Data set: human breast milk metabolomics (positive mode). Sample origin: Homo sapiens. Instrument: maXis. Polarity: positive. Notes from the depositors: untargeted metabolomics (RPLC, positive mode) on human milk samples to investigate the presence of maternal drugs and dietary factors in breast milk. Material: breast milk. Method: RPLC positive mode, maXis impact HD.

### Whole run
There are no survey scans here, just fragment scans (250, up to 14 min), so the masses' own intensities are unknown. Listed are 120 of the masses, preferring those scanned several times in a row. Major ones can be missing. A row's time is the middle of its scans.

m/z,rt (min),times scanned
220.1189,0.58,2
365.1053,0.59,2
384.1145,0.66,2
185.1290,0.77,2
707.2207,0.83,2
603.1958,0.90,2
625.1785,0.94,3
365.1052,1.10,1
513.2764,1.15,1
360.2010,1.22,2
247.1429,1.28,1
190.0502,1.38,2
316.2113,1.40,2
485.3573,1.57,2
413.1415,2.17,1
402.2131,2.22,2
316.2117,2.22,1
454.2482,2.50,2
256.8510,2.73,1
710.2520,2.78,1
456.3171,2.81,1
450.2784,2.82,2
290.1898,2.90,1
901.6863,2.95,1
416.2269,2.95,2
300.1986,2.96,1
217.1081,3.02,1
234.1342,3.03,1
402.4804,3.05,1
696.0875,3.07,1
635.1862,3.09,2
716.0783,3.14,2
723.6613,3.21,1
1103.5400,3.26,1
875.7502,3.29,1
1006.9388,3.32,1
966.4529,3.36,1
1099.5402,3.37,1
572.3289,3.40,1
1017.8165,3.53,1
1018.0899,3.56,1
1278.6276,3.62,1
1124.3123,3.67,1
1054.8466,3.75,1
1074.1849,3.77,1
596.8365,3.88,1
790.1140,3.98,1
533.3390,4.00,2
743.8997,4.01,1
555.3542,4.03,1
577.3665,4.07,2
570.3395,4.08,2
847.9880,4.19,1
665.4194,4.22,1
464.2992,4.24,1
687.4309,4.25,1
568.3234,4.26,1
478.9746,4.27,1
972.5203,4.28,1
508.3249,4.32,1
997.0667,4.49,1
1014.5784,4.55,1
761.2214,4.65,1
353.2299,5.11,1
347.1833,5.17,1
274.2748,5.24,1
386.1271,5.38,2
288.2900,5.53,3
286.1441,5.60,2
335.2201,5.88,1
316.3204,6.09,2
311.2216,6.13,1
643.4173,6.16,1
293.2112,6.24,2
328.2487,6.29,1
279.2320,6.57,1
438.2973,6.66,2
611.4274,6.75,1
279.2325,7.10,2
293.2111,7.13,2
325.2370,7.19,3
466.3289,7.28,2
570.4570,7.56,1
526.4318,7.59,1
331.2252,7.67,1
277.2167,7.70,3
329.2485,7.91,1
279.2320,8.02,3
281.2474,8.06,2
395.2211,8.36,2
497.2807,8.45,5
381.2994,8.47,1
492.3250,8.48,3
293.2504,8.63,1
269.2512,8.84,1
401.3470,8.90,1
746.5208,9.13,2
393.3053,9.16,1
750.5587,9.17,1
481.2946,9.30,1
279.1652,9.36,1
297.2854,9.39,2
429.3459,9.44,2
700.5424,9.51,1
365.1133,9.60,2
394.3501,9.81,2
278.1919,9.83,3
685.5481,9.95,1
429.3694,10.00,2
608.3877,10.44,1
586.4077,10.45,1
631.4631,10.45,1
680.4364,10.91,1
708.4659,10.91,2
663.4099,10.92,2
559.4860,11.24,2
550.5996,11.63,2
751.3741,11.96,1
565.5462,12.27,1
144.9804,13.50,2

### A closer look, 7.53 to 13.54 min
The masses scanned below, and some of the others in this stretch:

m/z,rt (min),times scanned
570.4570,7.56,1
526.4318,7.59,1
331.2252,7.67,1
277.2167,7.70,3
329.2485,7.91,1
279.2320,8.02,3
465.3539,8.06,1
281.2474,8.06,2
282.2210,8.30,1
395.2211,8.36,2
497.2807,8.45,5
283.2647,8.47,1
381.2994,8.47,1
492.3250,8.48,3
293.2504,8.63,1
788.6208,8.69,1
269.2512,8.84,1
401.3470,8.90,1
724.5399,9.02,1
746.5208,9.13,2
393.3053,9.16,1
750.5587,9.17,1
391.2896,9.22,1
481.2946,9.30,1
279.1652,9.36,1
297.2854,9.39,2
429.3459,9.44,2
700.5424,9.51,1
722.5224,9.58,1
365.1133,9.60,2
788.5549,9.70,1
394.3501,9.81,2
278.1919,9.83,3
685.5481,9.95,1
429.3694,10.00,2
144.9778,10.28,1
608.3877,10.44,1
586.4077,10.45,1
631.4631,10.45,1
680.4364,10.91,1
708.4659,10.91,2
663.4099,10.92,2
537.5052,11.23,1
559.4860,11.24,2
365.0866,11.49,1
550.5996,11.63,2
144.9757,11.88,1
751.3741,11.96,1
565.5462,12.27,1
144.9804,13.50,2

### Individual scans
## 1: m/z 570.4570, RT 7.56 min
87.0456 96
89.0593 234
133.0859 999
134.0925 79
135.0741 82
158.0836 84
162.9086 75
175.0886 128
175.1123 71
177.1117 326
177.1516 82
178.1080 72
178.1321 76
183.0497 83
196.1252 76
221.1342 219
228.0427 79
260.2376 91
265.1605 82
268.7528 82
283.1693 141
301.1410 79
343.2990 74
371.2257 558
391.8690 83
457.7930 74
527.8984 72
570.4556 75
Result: C29H64NO9+; most likely C29H60O9 as [M+NH4]+. No structure assigned. (p = 0.86). Class: Organooxygen compounds. This scan alone may not settle the call.
Chance of each structure for C29H60O9 [M+NH4]+:
22% CCCCCCCCCCCC(C)OCCOCCOCCOCCOCCOCCOCCOCCO
15% CCCCCCCCCCCCCOCCOCCOCCOCCOCCOCCOCCOCCO
63% other
Peaks:
m/z 570.4556 C29H64NO9+ (precursor)
m/z 371.2257 C16H35O9+
m/z 260.2376 C18H30N+
m/z 221.1342 C17H17+
m/z 183.0497 C5H11O7+
m/z 178.1080 C7H16NO4+
m/z 177.1117 C8H17O4+
m/z 175.1123 C12H15O+
m/z 133.0859 C6H13O3+
m/z 89.0593 C4H9O2+
m/z 87.0456 C4H7O2+

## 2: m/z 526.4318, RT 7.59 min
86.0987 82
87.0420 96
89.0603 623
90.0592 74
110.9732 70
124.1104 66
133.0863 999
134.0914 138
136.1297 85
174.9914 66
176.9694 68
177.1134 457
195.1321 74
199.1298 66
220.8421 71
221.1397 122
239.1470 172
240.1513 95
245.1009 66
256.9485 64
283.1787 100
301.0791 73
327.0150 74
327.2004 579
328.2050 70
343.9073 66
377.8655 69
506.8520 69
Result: C27H60NO8+; most likely C27H56O8 as [M+NH4]+. No structure assigned. (p = 0.92). Class: Organooxygen compounds. This scan alone may not settle the call.
Chance of each structure for C27H56O8 [M+NH4]+:
15% CCCCCCCCCCCCCOCCOCCOCCOCCOCCOCCOCCO
8% CCCCCCCCCCCC(C)OCCOCCOCCOCCOCCOCCOCCO (in silico)
77% other
Peaks:
m/z 327.2004 C14H31O8+
m/z 239.1470 C10H23O6+

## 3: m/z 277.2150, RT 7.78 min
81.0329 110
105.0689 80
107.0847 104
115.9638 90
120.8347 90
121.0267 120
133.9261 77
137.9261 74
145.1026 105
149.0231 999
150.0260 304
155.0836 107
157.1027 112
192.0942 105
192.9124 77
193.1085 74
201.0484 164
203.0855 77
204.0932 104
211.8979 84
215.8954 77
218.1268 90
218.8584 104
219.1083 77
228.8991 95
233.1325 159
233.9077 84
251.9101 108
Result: Ion formula probably C18H29O2+. This scan alone may not settle the call. Much of the strong signal is not assigned to this ion.

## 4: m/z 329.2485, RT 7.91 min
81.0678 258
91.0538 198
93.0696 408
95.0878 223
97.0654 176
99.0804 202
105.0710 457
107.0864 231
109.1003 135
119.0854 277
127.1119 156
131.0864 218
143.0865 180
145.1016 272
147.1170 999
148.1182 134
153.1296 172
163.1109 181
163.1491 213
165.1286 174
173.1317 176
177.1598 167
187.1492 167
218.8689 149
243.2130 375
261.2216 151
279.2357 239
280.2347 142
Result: Ion formula probably C22H33O2+. (p = 0.77).
Peaks:
m/z 261.2216 C18H29O+ loss of C4H4O
m/z 243.2130 C18H27+ loss of C4H6O2
m/z 187.1492 C14H19+
m/z 173.1317 C13H17+
m/z 165.1286 C11H17O+
m/z 163.1491 C12H19+
m/z 163.1109 C11H15O+
m/z 147.1170 C11H15+
m/z 145.1016 C11H13+
m/z 143.0865 C11H11+
m/z 131.0864 C10H11+
m/z 127.1119 C8H15O+
m/z 119.0854 C9H11+
m/z 109.1003 C8H13+
m/z 107.0864 C8H11+
m/z 105.0710 C8H9+
m/z 99.0804 C6H11O+
m/z 97.0654 C6H9O+
m/z 93.0696 C7H9+
m/z 91.0538 C7H7+

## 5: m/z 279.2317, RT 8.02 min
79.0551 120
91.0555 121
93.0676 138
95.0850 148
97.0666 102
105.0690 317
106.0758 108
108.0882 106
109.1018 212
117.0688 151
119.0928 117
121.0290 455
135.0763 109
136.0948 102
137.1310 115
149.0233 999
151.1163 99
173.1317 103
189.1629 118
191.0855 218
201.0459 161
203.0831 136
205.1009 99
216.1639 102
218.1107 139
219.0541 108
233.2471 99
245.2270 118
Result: The ion is C18H31O2+. This scan alone may not settle the call. Much of the strong signal is not assigned to this ion.

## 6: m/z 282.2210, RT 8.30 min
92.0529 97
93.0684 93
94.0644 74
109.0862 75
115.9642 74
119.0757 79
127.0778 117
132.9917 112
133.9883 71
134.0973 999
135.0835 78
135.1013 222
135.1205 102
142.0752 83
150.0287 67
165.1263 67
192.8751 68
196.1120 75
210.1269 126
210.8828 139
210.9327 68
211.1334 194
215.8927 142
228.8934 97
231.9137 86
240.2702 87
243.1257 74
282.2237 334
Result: C20H28N+; most likely C20H27N as [M+H]+. No structure assigned. This scan alone may not settle the call. (p = 0.73).
Peaks:
m/z 282.2237 C20H28N+ (precursor)
m/z 210.1269 C15H16N+ loss of C5H12
m/z 196.1120 C14H14N+ loss of C6H14
m/z 134.0973 C9H12N+
m/z 94.0644 C6H8N+

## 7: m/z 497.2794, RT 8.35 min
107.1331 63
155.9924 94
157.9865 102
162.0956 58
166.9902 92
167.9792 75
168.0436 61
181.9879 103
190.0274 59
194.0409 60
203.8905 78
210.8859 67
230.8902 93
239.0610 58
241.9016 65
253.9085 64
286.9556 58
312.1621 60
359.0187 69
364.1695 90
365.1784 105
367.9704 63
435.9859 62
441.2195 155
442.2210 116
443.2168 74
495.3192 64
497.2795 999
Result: The ion is C28H43NaO4P+. This ion alone may not settle the call.

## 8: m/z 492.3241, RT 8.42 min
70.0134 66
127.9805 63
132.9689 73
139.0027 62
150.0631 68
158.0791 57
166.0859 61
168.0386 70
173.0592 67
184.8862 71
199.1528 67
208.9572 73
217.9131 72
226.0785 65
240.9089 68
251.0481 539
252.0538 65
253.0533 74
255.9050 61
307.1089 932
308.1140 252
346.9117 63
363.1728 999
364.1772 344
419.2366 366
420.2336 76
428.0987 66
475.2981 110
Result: Tentatively bis(2,4-ditert-butylphenyl) hydrogen phosphate, CC(C)(C)c1ccc(OP(=O)(O)Oc2ccc(C(C)(C)C)cc2C(C)(C)C)c(C(C)(C)C)c1 (C28H43O4P, [M+NH4]+). (p = 0.59). Class: Organic phosphoric acids and derivatives.
Chance of each structure for C28H43O4P [M+NH4]+:
59% bis(2,4-ditert-butylphenyl) hydrogen phosphate, CC(C)(C)c1ccc(OP(=O)(O)Oc2ccc(C(C)(C)C)cc2C(C)(C)C)c(C(C)(C)C)c1
4% bis(2,6-ditert-butylphenyl) hydrogen phosphate, CC(C)(C)c1cccc(C(C)(C)C)c1OP(=O)(O)Oc1c(C(C)(C)C)cccc1C(C)(C)C
3% bis(3,5-ditert-butylphenyl) hydrogen phosphate, CC(C)(C)c1cc(OP(=O)(O)Oc2cc(C(C)(C)C)cc(C(C)(C)C)c2)cc(C(C)(C)C)c1
34% other
Peaks:
m/z 475.2981 C28H44O4P+ loss of NH3
m/z 420.2336 C23H35NO4P+ loss of C5H12
m/z 419.2366 C24H36O4P+ loss of C4H11N
m/z 363.1728 C20H28O4P+
m/z 307.1089 C16H20O4P+
m/z 132.9689 C3H2O4P+

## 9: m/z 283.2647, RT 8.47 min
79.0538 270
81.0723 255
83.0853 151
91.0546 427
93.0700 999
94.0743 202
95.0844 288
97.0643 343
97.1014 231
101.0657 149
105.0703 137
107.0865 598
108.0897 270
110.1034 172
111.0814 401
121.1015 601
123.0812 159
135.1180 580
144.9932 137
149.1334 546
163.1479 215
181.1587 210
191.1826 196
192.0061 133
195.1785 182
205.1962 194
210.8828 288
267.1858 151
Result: C18H35O2+; most likely C18H34O2 as [M+H]+. No structure assigned. (p = 0.82).
Peaks:
m/z 205.1962 C15H25+
m/z 181.1587 C12H21O+
m/z 149.1334 C11H17+
m/z 135.1180 C10H15+
m/z 123.0812 C8H11O+
m/z 121.1015 C9H13+
m/z 111.0814 C7H11O+
m/z 107.0865 C8H11+
m/z 105.0703 C8H9+
m/z 97.1014 C7H13+
m/z 97.0643 C6H9O+
m/z 95.0844 C7H11+
m/z 93.0700 C7H9+
m/z 91.0546 C7H7+
m/z 83.0853 C6H11+
m/z 79.0538 C6H7+

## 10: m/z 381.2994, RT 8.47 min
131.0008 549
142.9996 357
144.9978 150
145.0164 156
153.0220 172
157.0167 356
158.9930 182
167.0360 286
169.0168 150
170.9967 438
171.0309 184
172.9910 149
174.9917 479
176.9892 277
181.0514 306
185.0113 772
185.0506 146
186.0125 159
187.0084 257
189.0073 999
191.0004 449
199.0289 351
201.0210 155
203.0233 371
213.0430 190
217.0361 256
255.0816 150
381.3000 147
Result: The ion is C21H42NaO4+. This ion alone may not settle the call. Much of the strong signal is not assigned to this ion.

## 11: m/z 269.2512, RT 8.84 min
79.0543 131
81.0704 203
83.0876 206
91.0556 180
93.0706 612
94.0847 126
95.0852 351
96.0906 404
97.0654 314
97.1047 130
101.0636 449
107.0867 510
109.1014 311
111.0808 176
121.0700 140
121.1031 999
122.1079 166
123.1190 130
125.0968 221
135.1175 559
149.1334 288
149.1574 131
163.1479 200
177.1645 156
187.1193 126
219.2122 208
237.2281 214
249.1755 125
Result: Unknown.

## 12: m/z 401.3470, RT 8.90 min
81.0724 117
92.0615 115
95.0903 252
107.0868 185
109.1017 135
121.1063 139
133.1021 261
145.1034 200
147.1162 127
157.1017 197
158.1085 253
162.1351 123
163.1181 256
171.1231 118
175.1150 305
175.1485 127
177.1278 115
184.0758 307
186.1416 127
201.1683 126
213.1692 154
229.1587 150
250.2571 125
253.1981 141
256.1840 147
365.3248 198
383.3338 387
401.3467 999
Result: Precursor loses H2O to 383.3338, 2 H2O to 365.3248. Fragments with one fitting formula: 157.1017 C12H13+, 133.1021 C10H13+, 109.1017 C8H13+, 107.0868 C8H11+.

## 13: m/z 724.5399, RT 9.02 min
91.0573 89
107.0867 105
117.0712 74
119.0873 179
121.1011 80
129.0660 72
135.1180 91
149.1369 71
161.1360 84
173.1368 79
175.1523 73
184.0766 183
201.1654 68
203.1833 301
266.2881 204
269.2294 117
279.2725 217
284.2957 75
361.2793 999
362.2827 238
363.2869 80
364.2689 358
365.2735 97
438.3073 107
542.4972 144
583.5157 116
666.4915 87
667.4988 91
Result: Precursor loses C2H8NO4P to 583.5157. Fragments with one fitting formula: 135.1180 C10H15+, 107.0867 C8H11+.

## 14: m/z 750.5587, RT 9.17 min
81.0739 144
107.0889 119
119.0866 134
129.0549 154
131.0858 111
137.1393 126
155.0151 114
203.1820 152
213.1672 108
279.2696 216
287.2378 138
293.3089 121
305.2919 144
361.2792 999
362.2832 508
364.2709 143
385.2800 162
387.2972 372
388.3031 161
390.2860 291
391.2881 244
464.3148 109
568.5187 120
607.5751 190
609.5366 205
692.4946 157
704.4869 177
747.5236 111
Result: Precursor loses C2H8NO4P to 609.5366. Fragments with one fitting formula: 119.0866 C9H11+.

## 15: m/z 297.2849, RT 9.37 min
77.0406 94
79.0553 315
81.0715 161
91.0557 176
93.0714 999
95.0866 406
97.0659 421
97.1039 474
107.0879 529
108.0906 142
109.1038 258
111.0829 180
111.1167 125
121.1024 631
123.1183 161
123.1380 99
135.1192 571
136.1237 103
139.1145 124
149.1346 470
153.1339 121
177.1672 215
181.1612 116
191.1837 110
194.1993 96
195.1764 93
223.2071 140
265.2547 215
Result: Fragments with one fitting formula: 95.0866 C7H11+, 93.0714 C7H9+, 81.0715 C6H9+, 79.0553 C6H7+.

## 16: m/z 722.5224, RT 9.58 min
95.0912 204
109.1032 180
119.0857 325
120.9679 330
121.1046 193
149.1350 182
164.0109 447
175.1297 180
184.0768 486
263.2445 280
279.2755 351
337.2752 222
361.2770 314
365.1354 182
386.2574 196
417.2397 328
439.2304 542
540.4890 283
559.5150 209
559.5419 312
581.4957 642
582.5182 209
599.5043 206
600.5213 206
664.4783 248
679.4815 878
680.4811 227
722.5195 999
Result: Precursor loses C3H6 to 680.4811.

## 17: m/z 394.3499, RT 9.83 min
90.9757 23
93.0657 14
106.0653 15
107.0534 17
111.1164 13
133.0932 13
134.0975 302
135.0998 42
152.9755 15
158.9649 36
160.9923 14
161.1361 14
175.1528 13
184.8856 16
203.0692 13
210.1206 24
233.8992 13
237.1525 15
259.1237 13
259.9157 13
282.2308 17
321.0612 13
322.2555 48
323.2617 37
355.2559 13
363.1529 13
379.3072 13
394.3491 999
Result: Tentatively DODPA, CC(C)(C)CC(C)(C)c1ccc(Nc2ccc(C(C)(C)CC(C)(C)C)cc2)cc1 (C28H43N, [M+H]+). (p = 0.53). Class: Benzene and substituted derivatives.
Chance of each structure for C28H43N [M+H]+:
53% DODPA, CC(C)(C)CC(C)(C)c1ccc(Nc2ccc(C(C)(C)CC(C)(C)C)cc2)cc1
47% other
Peaks:
m/z 394.3491 C28H44N+ (precursor)
m/z 322.2555 C23H32N+ loss of C5H12
m/z 134.0975 C9H12N+
m/z 111.1164 C8H15+
m/z 106.0653 C7H8N+

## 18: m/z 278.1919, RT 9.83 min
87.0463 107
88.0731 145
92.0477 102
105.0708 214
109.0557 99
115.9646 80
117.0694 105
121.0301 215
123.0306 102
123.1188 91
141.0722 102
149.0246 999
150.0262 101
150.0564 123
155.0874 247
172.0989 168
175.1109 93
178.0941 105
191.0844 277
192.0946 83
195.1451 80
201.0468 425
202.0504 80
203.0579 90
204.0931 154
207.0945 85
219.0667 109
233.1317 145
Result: Ion formula probably C20H24N+.

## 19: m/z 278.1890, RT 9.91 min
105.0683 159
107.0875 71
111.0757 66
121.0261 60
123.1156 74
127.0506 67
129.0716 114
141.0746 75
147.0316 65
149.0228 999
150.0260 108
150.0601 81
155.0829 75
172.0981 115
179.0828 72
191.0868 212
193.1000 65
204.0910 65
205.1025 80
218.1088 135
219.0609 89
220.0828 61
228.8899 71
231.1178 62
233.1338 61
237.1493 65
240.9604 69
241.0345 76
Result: Ion formula probably C20H24N+. This scan alone may not settle the call. Much of the strong signal is not assigned to this ion.

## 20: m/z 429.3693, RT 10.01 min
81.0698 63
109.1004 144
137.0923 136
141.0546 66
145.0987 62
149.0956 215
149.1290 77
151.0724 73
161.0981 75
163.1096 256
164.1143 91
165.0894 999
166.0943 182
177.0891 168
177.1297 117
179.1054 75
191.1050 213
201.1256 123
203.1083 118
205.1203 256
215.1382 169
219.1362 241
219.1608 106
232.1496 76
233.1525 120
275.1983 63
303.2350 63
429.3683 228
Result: The ion is C29H49O2+. This scan alone may not settle the call.

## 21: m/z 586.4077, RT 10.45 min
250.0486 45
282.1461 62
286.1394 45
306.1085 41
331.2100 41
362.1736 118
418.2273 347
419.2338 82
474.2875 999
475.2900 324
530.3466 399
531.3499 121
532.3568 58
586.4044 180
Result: Precursor loses C4H8 to 530.3466. Formula candidates: C35H56NO6+, score 0.13.

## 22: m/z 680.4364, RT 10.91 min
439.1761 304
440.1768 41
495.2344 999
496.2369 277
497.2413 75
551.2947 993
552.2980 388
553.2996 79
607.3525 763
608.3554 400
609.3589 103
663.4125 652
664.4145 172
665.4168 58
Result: Precursor loses NH3 to 663.4125. Formula candidates: C32H62N3O12+, score 0.09.

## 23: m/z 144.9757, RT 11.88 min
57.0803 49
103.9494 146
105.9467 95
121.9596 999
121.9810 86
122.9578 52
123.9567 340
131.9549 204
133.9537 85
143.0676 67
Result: Reads as inorganic or metal-containing ion. (p = 0.80)

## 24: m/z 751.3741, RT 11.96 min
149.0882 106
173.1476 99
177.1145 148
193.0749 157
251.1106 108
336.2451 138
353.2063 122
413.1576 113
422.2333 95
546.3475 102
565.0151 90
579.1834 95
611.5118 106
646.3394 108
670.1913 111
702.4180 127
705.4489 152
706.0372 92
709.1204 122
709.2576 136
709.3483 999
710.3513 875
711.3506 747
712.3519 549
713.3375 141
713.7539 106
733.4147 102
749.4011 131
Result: Unassigned.

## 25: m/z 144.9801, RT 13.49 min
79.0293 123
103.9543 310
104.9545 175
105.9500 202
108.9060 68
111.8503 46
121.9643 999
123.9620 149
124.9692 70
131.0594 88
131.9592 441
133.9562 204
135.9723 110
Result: Reads as inorganic or metal-containing ion. (p = 0.80)

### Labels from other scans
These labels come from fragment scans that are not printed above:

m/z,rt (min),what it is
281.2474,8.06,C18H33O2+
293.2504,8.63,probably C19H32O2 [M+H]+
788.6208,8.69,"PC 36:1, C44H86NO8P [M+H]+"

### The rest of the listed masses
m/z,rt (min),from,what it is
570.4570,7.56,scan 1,probably C29H60O9 [M+NH4]+
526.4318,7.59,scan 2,probably C27H56O8 [M+NH4]+
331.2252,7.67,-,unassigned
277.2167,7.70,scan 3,tentatively C18H29O2+ (the spectrum may be mixed)
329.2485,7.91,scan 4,tentatively C22H33O2+
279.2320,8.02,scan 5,probably C18H31O2+ (the spectrum may be mixed)
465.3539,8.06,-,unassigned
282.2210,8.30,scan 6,probably C20H27N [M+H]+
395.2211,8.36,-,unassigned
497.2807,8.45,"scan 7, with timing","probably [M+Na]+ of the molecule that gives 492.3250 (C28H43O4P), usually a lab contaminant"
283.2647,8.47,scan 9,probably C18H34O2 [M+H]+
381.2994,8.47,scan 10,probably C21H42NaO4+ (the spectrum may be mixed)
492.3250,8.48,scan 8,"tentatively bis(2,4-ditert-butylphenyl) hydrogen phosphate, C28H43O4P [M+NH4]+, usually a lab contaminant"
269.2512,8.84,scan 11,unassigned
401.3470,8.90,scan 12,unassigned
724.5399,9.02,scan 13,unassigned
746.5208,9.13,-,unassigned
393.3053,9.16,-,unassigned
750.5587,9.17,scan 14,unassigned
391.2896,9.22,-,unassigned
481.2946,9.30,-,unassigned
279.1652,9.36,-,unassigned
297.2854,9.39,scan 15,unassigned
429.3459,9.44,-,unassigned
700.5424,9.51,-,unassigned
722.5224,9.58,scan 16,unassigned
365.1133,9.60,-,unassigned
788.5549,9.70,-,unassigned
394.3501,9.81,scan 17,"tentatively DODPA, C28H43N [M+H]+, usually a lab contaminant"
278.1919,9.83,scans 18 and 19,tentatively C20H24N+
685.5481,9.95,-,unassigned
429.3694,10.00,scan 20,probably C29H49O2+
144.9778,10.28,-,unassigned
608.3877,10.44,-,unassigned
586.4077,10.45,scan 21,unassigned
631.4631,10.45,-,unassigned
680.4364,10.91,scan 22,unassigned
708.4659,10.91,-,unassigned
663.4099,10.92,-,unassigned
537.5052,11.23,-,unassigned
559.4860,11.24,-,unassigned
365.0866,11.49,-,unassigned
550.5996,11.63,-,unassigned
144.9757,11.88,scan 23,probably an inorganic or metal-containing ion
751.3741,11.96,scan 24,unassigned
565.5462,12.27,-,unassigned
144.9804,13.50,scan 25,probably an inorganic or metal-containing ion

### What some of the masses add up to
- At 8.48 min, 2 masses probably come from one molecule, tentatively bis(2,4-ditert-butylphenyl) hydrogen phosphate (C28H43O4P), usually a lab contaminant: 492.3250 [M+NH4]+ and 497.2807 [M+Na]+.